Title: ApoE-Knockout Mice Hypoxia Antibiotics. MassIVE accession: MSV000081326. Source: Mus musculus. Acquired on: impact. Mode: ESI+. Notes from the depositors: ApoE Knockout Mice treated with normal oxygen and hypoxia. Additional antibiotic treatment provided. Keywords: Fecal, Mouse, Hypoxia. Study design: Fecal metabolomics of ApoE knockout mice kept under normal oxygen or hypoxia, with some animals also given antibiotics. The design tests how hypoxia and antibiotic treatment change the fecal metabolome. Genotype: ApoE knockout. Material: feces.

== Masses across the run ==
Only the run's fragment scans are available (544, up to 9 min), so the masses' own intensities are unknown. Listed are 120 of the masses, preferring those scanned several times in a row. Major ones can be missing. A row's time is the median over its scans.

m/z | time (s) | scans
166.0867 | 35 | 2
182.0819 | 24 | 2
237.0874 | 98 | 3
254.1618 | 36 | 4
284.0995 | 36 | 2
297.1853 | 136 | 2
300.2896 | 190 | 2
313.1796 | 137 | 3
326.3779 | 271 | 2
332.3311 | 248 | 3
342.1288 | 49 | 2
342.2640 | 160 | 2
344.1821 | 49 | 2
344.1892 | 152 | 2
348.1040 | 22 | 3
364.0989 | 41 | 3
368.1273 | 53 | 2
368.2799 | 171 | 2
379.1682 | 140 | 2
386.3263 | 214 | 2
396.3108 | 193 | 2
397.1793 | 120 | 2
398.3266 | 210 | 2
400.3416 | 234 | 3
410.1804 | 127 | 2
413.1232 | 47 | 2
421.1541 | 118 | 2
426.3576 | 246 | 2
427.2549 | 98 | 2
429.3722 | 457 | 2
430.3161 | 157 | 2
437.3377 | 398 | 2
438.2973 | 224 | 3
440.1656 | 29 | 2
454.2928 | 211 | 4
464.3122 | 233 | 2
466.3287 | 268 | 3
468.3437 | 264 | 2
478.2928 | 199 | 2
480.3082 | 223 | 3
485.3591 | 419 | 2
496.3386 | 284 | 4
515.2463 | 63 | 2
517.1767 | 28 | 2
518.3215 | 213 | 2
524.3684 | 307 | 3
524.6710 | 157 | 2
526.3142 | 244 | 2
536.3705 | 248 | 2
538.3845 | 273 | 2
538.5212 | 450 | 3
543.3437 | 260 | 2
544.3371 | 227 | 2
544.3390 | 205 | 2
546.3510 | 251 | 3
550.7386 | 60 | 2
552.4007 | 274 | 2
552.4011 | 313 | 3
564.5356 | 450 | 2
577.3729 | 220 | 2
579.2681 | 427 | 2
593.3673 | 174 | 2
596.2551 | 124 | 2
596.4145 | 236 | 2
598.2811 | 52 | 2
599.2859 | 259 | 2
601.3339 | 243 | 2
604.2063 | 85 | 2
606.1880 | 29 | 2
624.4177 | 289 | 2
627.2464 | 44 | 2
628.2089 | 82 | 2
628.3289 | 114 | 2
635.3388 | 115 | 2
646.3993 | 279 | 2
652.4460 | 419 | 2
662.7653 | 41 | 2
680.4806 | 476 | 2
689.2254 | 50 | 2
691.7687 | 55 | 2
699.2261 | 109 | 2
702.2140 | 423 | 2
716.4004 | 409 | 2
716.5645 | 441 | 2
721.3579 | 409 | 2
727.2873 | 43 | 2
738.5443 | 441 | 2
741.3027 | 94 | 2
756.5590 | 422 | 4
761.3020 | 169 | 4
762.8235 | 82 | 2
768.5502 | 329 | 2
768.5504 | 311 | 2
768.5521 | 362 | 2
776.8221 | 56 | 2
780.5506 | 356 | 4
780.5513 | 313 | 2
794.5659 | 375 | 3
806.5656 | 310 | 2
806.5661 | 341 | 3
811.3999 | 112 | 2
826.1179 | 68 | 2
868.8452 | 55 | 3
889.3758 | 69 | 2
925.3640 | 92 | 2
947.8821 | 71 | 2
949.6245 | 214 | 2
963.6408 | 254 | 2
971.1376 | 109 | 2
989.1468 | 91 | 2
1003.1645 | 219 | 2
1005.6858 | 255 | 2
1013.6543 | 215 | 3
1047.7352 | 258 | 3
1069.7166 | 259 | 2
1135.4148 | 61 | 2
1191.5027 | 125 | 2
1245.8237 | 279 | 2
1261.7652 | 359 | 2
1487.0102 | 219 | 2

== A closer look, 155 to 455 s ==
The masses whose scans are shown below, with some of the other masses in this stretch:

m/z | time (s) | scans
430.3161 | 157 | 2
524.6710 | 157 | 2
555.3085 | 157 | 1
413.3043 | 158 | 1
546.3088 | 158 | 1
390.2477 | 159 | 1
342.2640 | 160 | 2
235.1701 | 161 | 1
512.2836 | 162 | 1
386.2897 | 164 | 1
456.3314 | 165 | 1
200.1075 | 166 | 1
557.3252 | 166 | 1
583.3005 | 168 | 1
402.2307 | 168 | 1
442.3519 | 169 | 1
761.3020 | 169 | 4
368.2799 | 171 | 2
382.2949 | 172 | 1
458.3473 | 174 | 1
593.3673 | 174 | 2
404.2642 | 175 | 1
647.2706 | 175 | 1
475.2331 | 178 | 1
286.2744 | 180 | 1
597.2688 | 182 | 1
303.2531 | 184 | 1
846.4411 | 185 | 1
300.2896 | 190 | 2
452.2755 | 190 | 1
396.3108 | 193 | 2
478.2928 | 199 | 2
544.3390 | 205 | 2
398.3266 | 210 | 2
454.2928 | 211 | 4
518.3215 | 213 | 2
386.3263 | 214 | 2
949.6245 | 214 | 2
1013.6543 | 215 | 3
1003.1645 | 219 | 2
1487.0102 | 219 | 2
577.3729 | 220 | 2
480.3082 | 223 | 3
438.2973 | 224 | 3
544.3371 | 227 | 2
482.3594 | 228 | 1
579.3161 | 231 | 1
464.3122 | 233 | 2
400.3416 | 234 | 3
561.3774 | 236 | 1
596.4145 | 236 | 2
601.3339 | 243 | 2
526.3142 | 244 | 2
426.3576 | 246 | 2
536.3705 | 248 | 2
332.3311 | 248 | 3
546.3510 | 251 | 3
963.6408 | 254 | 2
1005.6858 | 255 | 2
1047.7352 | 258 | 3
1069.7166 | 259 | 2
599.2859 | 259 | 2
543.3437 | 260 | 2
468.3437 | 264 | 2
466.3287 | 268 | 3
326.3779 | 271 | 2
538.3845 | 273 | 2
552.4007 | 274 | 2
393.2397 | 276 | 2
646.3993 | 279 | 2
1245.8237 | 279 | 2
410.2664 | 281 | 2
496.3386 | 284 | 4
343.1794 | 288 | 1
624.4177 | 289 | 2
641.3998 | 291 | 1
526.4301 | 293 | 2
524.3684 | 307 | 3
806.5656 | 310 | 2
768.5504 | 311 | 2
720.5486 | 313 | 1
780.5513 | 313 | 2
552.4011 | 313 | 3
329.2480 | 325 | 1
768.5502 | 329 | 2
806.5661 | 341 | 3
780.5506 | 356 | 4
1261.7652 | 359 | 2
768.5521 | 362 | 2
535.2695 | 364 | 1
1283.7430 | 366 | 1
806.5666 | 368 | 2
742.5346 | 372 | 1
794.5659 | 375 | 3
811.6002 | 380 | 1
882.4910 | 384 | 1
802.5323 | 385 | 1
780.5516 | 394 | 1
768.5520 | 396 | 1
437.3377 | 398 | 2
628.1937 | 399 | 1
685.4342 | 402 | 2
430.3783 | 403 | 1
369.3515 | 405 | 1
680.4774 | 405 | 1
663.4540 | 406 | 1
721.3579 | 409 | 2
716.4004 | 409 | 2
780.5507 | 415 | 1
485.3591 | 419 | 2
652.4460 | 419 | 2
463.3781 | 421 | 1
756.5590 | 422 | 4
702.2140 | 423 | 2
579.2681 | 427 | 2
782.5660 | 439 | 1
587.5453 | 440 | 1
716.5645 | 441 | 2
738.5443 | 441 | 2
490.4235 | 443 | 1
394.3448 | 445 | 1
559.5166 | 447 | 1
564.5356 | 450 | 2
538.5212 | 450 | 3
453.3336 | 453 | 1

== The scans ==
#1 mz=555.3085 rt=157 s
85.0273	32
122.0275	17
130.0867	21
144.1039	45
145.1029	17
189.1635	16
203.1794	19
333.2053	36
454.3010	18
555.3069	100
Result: Tentative composition C28H47N2O7S+. This scan alone may not settle the call. Confidence 0.78.
Peak assignments: 85.0273 C4H5O2+; 122.0275 C3H8NO2S+; 130.0867 C6H12NO2+; 189.1635 C14H21+; 203.1794 C15H23+; 333.2053 C20H29O4+; 454.3010 C25H44NO4S+; 555.3069 C28H47N2O7S+ precursor

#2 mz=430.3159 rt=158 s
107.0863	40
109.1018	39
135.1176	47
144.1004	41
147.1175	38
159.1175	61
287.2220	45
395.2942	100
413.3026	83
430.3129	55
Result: Tentative composition C23H44NO6+. This scan alone may not settle the call.

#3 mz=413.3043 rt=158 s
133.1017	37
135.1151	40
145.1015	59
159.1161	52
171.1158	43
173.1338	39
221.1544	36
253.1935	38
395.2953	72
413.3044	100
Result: Likely formula C27H44O5 ([M+H-2H2O]+, ion C27H41O3+). Confidence 0.84. Class: Steroids and steroid derivatives.
Peak assignments: 133.1017 C10H13+; 145.1015 C11H13+; 159.1161 C12H15+; 171.1158 C13H15+; 221.1544 C14H21O2+; 253.1935 C19H25+; 395.2953 C27H39O2+ (H2O lost); 413.3044 C27H41O3+ precursor
Chance of each structure for C27H40O3 [M+H]+: Calcipotriol, C=C1C(=CC=C2CCCC3(C)C2CCC3C(C)C=CC(O)C2CC2)CC(O)CC1O 17%; not listed 83%

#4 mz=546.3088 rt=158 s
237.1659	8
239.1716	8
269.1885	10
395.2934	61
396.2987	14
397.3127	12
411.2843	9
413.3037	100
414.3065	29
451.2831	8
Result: Composition C27H48NO8S+; not identified further. Another ion of the same compound would help confirm this.

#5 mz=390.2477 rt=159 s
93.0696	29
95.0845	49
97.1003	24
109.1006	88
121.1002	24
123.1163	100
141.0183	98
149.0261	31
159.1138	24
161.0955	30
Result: Likely formula C19H32O7 ([M+NH4]+, ion C19H36NO7+). Confidence 0.86.
Peak assignments: 93.0696 C7H9+; 95.0845 C7H11+; 97.1003 C7H13+; 109.1006 C8H13+; 121.1002 C9H13+; 123.1163 C9H15+; 141.0183 C6H5O4+; 161.0955 C11H13O+

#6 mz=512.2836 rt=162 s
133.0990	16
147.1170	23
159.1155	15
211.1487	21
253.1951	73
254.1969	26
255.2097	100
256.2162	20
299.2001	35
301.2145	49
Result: Tentative composition C26H42NO9+. Confidence 0.65.
Peak assignments: 147.1170 C11H15+; 159.1155 C12H15+; 211.1487 C16H19+; 253.1951 C19H25+; 255.2097 C19H27+; 256.2162 C19H28+•; 299.2001 C20H27O2+; 301.2145 C20H29O2+

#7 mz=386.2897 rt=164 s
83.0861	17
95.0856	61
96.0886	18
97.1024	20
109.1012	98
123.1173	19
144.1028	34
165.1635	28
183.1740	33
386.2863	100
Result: Likely formula C21H39NO5 ([M+H]+, ion C21H40NO5+). Confidence 0.80.
Peak assignments: 83.0861 C6H11+; 95.0856 C7H11+; 109.1012 C8H13+; 123.1173 C9H15+; 144.1028 C7H14NO2+; 165.1635 C12H21+; 183.1740 C12H23O+; 386.2863 C21H40NO5+ precursor

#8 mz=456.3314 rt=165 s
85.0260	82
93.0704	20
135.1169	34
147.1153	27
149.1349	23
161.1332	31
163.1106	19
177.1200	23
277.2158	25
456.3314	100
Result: Tentative composition C25H46NO6+. This scan alone may not settle the call.

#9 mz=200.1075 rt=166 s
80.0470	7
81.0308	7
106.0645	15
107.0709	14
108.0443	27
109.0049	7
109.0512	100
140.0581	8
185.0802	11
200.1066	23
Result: Likely formula C13H13NO ([M+H]+, ion C13H14NO+). Confidence 0.93. Class: Benzene and substituted derivatives. This scan alone may not settle the call.
Peak assignments: 106.0645 C7H8N+ (C6H6O lost); 108.0443 C6H6NO+ (C7H8 lost); 109.0512 C6H7NO+•; 200.1066 C13H14NO+ precursor

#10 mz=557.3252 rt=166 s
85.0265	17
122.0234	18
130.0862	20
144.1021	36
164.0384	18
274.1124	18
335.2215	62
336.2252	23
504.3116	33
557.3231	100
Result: No formula scored well. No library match.

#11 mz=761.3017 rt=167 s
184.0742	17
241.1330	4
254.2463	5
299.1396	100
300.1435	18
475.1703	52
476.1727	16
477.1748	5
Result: Tentatively Bilirubin glucuronide, C=CC1=C(C)C(=Cc2[nH]c(Cc3[nH]c(C=C4NC(=O)C(C)=C4C=C)c(C)c3CCC(=O)O)c(CCC(=O)OC3OC(C(=O)O)C(O)C(O)C3O)c2C)NC1=O or a related isomer (C39H44N4O12, [M+H]+). Confidence 0.52. Class: Tetrapyrroles and derivatives.
Peak assignments: 241.1330 C15H17N2O+; 254.2463 C16H32NO+; 299.1396 C17H19N2O3+; 475.1703 C23H27N2O9+
Chance of each structure for C39H44N4O12 [M+H]+: Bilirubin glucuronide, C=CC1=C(C)C(=Cc2[nH]c(Cc3[nH]c(C=C4NC(=O)C(C)=C4C=C)c(C)c3CCC(=O)O)c(CCC(=O)OC3OC(C(=O)O)C(O)C(O)C3O)c2C)NC1=O 23%; mono(glucosyluronic acid)bilirubin, C=CC1=C(C)C(=Cc2[nH]c(Cc3[nH]c(C=C4NC(=O)C(C)=C4C=C)c(C)c3CCC(=O)OC3OC(C(=O)O)C(O)C(O)C3O)c(CCC(=O)O)c2C)NC1=O 21%; C=CC1=C(C)C(=Cc2[nH]c(Cc3[nH]c(C=C4NC(=O)C(C)=C4C=C)c(C)c3CCC(=O)O)c(CCC(=O)OC3C(O)C(O)OC(C(=O)O)C3O)c2C)NC1=O 3%; C=CC1=C(C)C(=Cc2[nH]c(Cc3[nH]c(C=C4NC(=O)C(C)=C4C=C)c(C)c3CCC(=O)O)c(CCC(=O)OC3C(O)OC(C(=O)O)C(O)C3O)c2C)NC1=O 3%; not listed 50%

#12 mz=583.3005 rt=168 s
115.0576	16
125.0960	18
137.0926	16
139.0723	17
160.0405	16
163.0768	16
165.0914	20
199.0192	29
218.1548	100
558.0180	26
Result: No formula scored well. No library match.

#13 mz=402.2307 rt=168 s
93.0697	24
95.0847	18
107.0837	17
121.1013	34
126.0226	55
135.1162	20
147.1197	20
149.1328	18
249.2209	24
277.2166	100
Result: Tentatively the lipid FA 18:3;O amide of taurine (C20H35NO5S, [M+H]+). Confidence 0.60.
Peak assignments: 93.0697 C7H9+; 95.0847 C7H11+; 121.1013 C9H13+; 126.0226 C2H8NO3S+; 135.1162 C10H15+; 147.1197 C8H19S+; 149.1328 C11H17+; 249.2209 C17H29O+; 277.2166 C18H29O2+

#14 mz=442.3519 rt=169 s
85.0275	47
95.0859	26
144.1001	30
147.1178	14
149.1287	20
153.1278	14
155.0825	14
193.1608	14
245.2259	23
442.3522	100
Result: Tentative composition C25H48NO5+.

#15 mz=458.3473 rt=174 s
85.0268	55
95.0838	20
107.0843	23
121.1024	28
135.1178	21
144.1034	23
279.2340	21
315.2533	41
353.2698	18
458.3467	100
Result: Composition C25H48NO6+; not identified further. Confidence 0.98.
Peak assignments: 107.0843 C8H11+; 135.1178 C10H15+; 315.2533 C18H35O4+; 353.2698 C21H37O4+; 458.3467 C25H48NO6+ precursor

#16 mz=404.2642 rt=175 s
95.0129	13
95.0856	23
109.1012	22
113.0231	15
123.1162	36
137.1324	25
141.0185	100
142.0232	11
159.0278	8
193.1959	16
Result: Likely formula C20H34O7 ([M+NH4]+, ion C20H38NO7+). This scan alone may not settle the call. Confidence 0.73.
Peak assignments: 95.0129 C5H3O2+; 95.0856 C7H11+; 109.1012 C8H13+; 113.0231 C5H5O3+; 123.1162 C9H15+; 137.1324 C10H17+; 141.0185 C6H5O4+; 159.0278 C6H7O5+; 193.1959 C14H25+
Chance of each structure for C20H34O7 [M+NH4]+: CCCCCCCCCCCCCC(=O)OCC(O)C1OC(=O)C(O)=C1O 29%; CCCCCCCCCCCCOC1=C(O)C(C(O)COC(C)=O)OC1=O 4%; not listed 67%

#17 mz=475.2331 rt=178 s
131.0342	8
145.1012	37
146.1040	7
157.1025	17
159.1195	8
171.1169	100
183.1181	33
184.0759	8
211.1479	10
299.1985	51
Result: Composition C26H35O8+; not identified further. This scan alone may not settle the call. Confidence 0.92.
Peak assignments: 131.0342 C5H7O4+; 145.1012 C11H13+; 171.1169 C13H15+; 211.1479 C16H19+; 299.1985 C20H27O2+
Chance of each structure for C26H34O8 [M+H]+: C#CC1(OC2OC(C(=O)O)C(O)C(O)C2O)CCC2C3CCC4=CC(=O)CCC4C3CCC21C 12%; not listed 88%

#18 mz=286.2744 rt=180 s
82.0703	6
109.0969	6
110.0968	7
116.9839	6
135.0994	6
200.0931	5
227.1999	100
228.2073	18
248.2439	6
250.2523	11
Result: Likely formula C17H35NO2 ([M+H]+, ion C17H36NO2+). Confidence 0.76.
Peak assignments: 110.0968 C7H12N+; 227.1999 C14H27O2+ (C3H9N lost); 250.2523 C17H32N+ (2 H2O lost)

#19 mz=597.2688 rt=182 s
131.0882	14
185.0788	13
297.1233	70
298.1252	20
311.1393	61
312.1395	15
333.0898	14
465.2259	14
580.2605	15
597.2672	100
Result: Losses from the precursor: C5H8O4 to 465.2259. No formula scored well. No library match.

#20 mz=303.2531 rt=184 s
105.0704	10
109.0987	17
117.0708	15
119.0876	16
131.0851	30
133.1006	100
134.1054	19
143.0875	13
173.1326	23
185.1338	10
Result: Ranked ion formulas (unconfirmed): C17H35O4+ 0.25. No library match.

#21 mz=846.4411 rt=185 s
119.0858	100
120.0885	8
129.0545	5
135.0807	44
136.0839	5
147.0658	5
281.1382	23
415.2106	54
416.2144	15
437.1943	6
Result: Tentative composition C48H64NO12+. Another ion of the same compound would help confirm this. Confidence 0.70.
Peak assignments: 119.0858 C9H11+; 129.0545 C6H9O3+; 135.0807 C9H11O+; 147.0658 C6H11O4+; 281.1382 C15H21O5+; 415.2106 C24H31O6+; 437.1943 C26H29O6+

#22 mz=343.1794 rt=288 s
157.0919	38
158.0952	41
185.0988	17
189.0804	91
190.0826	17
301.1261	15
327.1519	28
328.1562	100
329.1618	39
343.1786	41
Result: Likely formula C23H22N2O ([M+H]+, ion C23H23N2O+).

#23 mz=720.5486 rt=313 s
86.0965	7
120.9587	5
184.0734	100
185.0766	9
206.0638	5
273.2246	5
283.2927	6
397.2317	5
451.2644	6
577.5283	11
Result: Probably PC 31:0, C39H78NO8P, as [M+H]+. Confidence 0.76.
Peak assignments: 86.0965 C5H12N+; 184.0734 C5H15NO4P+; 397.2317 C18H38O7P+; 577.5283 C34H74O4P+

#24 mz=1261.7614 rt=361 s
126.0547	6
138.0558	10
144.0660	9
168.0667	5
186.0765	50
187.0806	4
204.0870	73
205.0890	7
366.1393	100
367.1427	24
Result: Fragments with one fitting formula: 144.0660 C6H10NO3+, 138.0558 C7H8NO2+. No formula scored well. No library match.

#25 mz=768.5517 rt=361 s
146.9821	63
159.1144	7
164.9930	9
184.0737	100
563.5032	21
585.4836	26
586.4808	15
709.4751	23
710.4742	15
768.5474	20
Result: Tentative composition C43H79NO8P+. Confidence 0.52. Class: Glycerophospholipids.
Peak assignments: 184.0737 C5H15NO4P+; 563.5032 C36H67O4+; 585.4836 C38H65O4+; 586.4808 C37H64NO4+; 709.4751 C40H70O8P+ (C3H9N lost); 710.4742 C39H69NO8P+ (C4H10 lost); 768.5474 C43H79NO8P+ precursor

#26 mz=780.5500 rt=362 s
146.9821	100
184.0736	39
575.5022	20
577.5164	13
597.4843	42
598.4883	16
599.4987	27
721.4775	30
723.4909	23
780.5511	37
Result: Tentatively the lipid PC 34:2 (C42H80NO8P, [M+Na]+). Confidence 0.60.
Peak assignments: 146.9821 C2H5NaO4P+; 721.4775 C39H71NaO8P+ (C3H9N lost); 723.4909 C39H73NaO8P+ (C3H7N lost); 780.5511 C42H80NNaO8P+ precursor

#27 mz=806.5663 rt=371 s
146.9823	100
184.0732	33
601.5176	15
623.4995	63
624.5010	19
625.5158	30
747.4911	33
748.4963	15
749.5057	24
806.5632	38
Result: Tentative composition C44H82NNaO8P+. Confidence 0.74.
Peak assignments: 146.9823 C2H5NaO4P+; 747.4911 C41H73NaO8P+ (C3H9N lost); 749.5057 C41H75NaO8P+ (C3H7N lost); 806.5632 C44H82NNaO8P+ precursor

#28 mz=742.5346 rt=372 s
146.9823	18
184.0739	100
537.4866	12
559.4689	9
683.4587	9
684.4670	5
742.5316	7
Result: Tentative composition C39H78NNaO8P+. Confidence 0.82. Class: Glycerophospholipids.
Peak assignments: 146.9823 C2H5NaO4P+; 683.4587 C36H69NaO8P+ (C3H9N lost); 742.5316 C39H78NNaO8P+ precursor

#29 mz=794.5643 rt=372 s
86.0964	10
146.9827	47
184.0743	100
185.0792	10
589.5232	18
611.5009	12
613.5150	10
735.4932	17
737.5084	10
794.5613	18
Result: Likely formula C45H80NO8P ([M+H]+, ion C45H81NO8P+). Confidence 0.88. Class: Glycerophospholipids. This scan alone may not settle the call.
Peak assignments: 86.0964 C5H12N+; 613.5150 C40H69O4+; 735.4932 C42H72O8P+ (C3H9N lost); 737.5084 C42H74O8P+ (C3H7N lost); 794.5613 C45H81NO8P+ precursor

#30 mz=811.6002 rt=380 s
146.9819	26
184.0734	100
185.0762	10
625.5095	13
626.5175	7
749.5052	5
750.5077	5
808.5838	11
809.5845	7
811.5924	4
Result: Probably PC 38:4, C46H84NO8P, as [M+H]+. The selected precursor is its M+1 isotope peak. Confidence 0.72.

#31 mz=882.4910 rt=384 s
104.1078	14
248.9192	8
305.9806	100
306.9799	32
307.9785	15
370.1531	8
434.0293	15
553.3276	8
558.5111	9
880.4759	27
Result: Fragments with one fitting formula: 104.1078 C5H14NO+. No formula scored well. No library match.

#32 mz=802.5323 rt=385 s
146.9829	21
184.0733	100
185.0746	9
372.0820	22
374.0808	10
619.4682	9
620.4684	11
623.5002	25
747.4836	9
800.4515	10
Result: Tentatively the lipid PC 38:7;O (C46H78NO9P, [M+H-H2O]+). Confidence 0.59.
Peak assignments: 146.9829 C4H4O4P+; 184.0733 C5H15NO4P+

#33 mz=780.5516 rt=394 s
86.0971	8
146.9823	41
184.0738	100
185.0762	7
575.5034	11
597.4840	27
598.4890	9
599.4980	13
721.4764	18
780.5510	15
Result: Tentative composition C42H80NNaO8P+. Confidence 0.62. Class: Glycerophospholipids.
Peak assignments: 86.0971 C5H12N+; 146.9823 C2H5NaO4P+; 721.4764 C39H71NaO8P+ (C3H9N lost); 780.5510 C42H80NNaO8P+ precursor

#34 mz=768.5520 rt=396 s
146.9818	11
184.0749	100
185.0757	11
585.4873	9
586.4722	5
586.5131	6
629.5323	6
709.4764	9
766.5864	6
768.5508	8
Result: Likely formula C43H78NO8P ([M+H]+, ion C43H79NO8P+). Confidence 0.88. Class: Glycerophospholipids.
Peak assignments: 184.0749 C12H10NO+; 585.4873 C38H65O4+; 709.4764 C40H70O8P+ (C3H9N lost); 768.5508 C43H79NO8P+ precursor

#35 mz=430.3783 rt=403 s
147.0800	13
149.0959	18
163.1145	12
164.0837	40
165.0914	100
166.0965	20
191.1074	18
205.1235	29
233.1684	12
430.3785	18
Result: Tentative composition C29H49O2+. The selected precursor is its M+1 isotope peak. Confidence 0.69.

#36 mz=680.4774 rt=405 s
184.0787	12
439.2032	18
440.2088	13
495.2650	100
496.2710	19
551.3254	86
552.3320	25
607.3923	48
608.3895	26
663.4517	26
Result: Tentative composition C42H67NO4P+. Confidence 0.75.
Peak assignments: 439.2032 C26H32O4P+; 440.2088 C26H33O4P+•; 495.2650 C30H40O4P+; 551.3254 C34H48O4P+; 552.3320 C34H49O4P+•; 607.3923 C38H56O4P+ (C4H11N lost); 608.3895 C37H55NO4P+ (C5H12 lost); 663.4517 C42H64O4P+ (NH3 lost)

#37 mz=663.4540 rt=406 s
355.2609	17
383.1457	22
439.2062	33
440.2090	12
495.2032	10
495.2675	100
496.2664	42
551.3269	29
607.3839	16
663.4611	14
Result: Likely formula C42H63O4P ([M+H]+, ion C42H64O4P+). Confidence 0.78. Class: Organic phosphoric acids and derivatives.
Peak assignments: 495.2675 C30H40O4P+; 551.3269 C34H48O4P+
Chance of each structure for C42H63O4P [M+H]+: Tris(2,4-di-tert-butylphenyl)phosphate, CC(C)(C)c1ccc(OP(=O)(Oc2ccc(C(C)(C)C)cc2C(C)(C)C)Oc2ccc(C(C)(C)C)cc2C(C)(C)C)c(C(C)(C)C)c1 24%; tris(2,6-ditert-butylphenyl) phosphate, CC(C)(C)c1cccc(C(C)(C)C)c1OP(=O)(Oc1c(C(C)(C)C)cccc1C(C)(C)C)Oc1c(C(C)(C)C)cccc1C(C)(C)C 5%; tris(2,5-ditert-butylphenyl) phosphate, CC(C)(C)c1ccc(C(C)(C)C)c(OP(=O)(Oc2cc(C(C)(C)C)ccc2C(C)(C)C)Oc2cc(C(C)(C)C)ccc2C(C)(C)C)c1 4%; not listed 67%

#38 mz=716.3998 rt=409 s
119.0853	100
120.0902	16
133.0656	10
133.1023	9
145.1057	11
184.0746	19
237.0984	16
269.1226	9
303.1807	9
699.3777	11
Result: Fragments with one fitting formula: 119.0853 C9H11+. No formula scored well. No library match.

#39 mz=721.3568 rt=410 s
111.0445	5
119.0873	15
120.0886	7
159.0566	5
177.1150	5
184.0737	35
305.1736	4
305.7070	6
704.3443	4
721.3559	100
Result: Fragments with one fitting formula: 111.0445 C6H7O2+. No formula scored well. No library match.

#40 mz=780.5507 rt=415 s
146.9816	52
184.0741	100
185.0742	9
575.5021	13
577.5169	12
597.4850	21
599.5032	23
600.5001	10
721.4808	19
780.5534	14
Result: Tentative composition C42H80NNaO8P+. Confidence 0.62. Class: Glycerophospholipids.
Peak assignments: 146.9816 C2H5NaO4P+; 600.5001 C38H66NO4+; 721.4808 C39H71NaO8P+ (C3H9N lost); 780.5534 C42H80NNaO8P+ precursor

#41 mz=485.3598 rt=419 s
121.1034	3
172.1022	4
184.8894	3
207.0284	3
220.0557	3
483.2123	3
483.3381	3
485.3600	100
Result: Tentative composition C29H50NaO4+. Another ion of the same compound would help confirm this.

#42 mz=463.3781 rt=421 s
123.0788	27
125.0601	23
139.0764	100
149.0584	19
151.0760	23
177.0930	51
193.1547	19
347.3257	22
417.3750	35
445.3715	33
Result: Composition C29H51O4+; not identified further. This scan alone may not settle the call.

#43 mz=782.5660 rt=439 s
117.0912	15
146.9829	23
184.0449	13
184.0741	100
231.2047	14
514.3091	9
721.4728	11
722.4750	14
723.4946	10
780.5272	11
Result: Probably PC 36:4, C44H80NO8P, as [M+H]+. Confidence 0.89.
Peak assignments: 117.0912 C6H13O2+; 146.9829 C4H4O4P+; 723.4946 C41H72O8P+ (C3H9N lost)

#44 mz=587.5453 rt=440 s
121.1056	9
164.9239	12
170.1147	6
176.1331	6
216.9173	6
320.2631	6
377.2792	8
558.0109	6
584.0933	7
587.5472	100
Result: Tentative composition C36H72N2NaO2+. Another ion of the same compound would help confirm this.

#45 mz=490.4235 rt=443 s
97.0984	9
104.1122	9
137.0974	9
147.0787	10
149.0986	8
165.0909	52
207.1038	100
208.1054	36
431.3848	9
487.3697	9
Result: Composition C31H56NO3+; not identified further. This scan alone may not settle the call.

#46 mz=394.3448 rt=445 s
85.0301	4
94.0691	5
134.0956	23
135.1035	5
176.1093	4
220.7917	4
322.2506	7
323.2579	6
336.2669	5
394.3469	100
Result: [M+H]+ of C28H43N; best candidate, uncertain: DODPA, CC(C)(C)CC(C)(C)c1ccc(Nc2ccc(C(C)(C)CC(C)(C)C)cc2)cc1. Confidence 0.67. Class: Benzene and substituted derivatives.
Peak assignments: 134.0956 C9H12N+; 135.1035 C9H13N+•; 322.2506 C23H32N+ (C5H12 lost); 323.2579 C23H33N+•; 336.2669 C24H34N+ (C4H10 lost); 394.3469 C28H44N+ precursor
Chance of each structure for C28H43N [M+H]+: DODPA, CC(C)(C)CC(C)(C)c1ccc(Nc2ccc(C(C)(C)CC(C)(C)C)cc2)cc1 67%; CCCCCC(C)(C)c1ccc(Nc2ccc(C(C)(C)CCCCC)cc2)cc1 12%; CCC(C)(C)C(C)(C)c1ccc(Nc2ccc(C(C)(C)C(C)(C)CC)cc2)cc1 4%; not listed 17%

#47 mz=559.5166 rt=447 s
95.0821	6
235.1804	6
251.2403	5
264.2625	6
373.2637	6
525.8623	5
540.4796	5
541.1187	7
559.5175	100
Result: Composition C34H68N2NaO2+; not identified further. Another ion of the same compound would help confirm this.

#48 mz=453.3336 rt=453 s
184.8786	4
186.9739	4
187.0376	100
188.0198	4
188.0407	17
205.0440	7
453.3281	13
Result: Tentative composition C28H46NaO3+.

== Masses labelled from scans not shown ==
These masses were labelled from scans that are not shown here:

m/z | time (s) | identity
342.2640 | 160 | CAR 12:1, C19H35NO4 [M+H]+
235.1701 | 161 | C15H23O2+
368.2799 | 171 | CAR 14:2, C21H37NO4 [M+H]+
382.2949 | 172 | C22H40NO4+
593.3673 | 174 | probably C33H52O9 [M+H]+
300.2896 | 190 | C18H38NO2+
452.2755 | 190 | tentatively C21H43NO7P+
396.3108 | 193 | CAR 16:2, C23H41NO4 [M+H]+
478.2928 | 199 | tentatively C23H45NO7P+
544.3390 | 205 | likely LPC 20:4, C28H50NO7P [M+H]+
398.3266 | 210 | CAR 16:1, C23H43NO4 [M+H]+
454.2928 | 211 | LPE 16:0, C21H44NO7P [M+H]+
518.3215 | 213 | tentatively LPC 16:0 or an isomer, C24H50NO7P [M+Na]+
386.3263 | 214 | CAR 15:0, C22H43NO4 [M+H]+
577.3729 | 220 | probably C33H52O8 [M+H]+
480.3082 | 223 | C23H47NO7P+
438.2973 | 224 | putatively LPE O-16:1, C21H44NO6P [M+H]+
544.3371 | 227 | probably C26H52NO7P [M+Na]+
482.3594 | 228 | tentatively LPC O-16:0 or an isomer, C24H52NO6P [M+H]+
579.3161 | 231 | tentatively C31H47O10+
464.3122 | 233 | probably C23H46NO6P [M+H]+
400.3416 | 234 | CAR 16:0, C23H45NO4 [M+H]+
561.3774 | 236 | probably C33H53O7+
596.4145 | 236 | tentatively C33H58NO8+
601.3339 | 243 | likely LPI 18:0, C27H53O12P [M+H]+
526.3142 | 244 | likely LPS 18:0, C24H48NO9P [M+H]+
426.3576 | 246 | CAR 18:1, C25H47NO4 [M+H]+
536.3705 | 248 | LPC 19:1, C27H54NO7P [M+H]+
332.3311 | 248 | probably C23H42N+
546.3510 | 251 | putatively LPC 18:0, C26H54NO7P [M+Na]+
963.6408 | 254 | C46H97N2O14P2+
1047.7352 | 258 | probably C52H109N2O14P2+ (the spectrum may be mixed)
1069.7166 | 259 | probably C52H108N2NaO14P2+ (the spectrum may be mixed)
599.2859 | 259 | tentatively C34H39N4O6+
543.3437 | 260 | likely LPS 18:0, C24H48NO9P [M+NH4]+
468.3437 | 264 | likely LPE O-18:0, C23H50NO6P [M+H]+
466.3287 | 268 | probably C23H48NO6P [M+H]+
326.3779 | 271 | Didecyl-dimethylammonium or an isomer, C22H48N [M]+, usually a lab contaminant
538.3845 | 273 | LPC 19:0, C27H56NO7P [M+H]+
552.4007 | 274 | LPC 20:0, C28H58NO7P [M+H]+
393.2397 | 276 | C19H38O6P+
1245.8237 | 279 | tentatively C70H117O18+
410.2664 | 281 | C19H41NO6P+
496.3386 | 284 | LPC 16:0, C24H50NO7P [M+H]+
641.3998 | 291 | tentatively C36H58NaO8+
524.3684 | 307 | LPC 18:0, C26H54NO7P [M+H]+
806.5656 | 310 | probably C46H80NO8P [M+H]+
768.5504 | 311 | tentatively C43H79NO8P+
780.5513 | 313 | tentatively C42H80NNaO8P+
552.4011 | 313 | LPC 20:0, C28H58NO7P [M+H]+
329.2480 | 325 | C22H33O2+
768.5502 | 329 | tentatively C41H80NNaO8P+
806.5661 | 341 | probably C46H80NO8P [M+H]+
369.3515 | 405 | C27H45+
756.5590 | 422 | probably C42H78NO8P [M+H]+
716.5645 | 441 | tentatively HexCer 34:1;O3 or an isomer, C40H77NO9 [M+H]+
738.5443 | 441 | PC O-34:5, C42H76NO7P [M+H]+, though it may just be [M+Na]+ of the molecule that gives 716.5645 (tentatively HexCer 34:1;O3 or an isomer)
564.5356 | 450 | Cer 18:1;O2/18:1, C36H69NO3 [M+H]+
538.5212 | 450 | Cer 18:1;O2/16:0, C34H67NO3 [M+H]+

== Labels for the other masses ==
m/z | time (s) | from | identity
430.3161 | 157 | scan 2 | tentatively C23H44NO6+
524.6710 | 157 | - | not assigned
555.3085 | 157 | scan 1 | tentatively C28H47N2O7S+
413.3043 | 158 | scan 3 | probably C27H44O5 [M+H-2H2O]+
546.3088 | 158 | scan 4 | probably C27H48NO8S+
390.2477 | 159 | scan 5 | probably C19H32O7 [M+NH4]+
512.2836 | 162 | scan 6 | tentatively C26H42NO9+
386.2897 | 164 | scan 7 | probably C21H39NO5 [M+H]+
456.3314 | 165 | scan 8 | tentatively C25H46NO6+
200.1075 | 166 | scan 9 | probably C13H13NO [M+H]+
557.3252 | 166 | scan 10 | not assigned
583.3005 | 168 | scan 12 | not assigned
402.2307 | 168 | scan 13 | tentatively FA 18:3;O amide of taurine, C20H35NO5S [M+H]+
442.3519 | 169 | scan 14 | tentatively C25H48NO5+
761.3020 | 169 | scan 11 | tentatively Bilirubin glucuronide or an isomer, C39H44N4O12 [M+H]+
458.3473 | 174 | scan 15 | C25H48NO6+
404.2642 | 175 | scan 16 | probably C20H34O7 [M+NH4]+
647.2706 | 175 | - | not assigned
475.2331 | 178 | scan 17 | probably C26H35O8+
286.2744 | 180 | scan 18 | probably C17H35NO2 [M+H]+
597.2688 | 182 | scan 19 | not assigned
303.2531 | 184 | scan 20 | not assigned
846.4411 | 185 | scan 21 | tentatively C48H64NO12+
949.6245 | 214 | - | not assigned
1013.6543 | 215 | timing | probably [2M+Na]+ of the molecule that gives 518.3215 (tentatively LPC 16:0 or an isomer)
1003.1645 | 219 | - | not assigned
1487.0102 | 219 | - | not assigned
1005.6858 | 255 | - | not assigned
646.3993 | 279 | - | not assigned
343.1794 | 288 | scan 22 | probably C23H22N2O [M+H]+
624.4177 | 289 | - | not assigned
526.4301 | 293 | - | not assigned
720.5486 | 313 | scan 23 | likely PC 31:0, C39H78NO8P [M+H]+
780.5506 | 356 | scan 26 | tentatively PC 34:2, C42H80NO8P [M+Na]+
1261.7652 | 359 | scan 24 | not assigned
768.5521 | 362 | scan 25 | tentatively C43H79NO8P+
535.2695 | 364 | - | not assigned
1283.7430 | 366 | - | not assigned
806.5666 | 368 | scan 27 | tentatively C44H82NNaO8P+
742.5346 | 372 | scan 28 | tentatively C39H78NNaO8P+
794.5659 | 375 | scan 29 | probably C45H80NO8P [M+H]+
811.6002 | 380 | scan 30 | perhaps an isotope peak of C46H85NO8P+
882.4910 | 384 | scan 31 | not assigned
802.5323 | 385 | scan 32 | tentatively PC 38:7;O, C46H78NO9P [M+H-H2O]+
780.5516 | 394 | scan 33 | tentatively C42H80NNaO8P+
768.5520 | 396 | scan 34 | probably C43H78NO8P [M+H]+
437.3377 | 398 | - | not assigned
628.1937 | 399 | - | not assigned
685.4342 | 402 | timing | probably [M+Na]+ of the molecule that gives 663.4540 (C42H63O4P)
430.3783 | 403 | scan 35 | perhaps an isotope peak of C29H49O2+
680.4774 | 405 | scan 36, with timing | probably [M+NH4]+ of the molecule that gives 663.4540 (C42H63O4P)
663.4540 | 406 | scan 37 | probably C42H63O4P [M+H]+
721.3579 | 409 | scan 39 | not assigned
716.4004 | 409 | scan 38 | not assigned
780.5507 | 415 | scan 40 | tentatively C42H80NNaO8P+
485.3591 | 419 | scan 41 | tentatively C29H50NaO4+
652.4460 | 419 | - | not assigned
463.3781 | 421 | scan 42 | probably C29H51O4+
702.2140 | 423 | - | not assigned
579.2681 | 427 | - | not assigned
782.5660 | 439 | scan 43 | likely PC 36:4, C44H80NO8P [M+H]+
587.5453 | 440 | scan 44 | tentatively C36H72N2NaO2+
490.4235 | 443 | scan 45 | probably C31H56NO3+
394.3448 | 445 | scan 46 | tentatively DODPA, C28H43N [M+H]+, usually a lab contaminant
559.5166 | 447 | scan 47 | probably C34H68N2NaO2+
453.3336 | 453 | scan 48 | tentatively C28H46NaO3+

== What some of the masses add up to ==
- At 213 s, 2 masses probably come from one molecule, tentatively LPC 16:0 or an isomer (C24H50NO7P): 518.3215 [M+Na]+ and 1013.6543 [2M+Na]+.
- At 406 s, 3 masses probably come from one molecule, C42H63O4P: 663.4540 [M+H]+, 685.4342 [M+Na]+ and 680.4774 [M+NH4]+.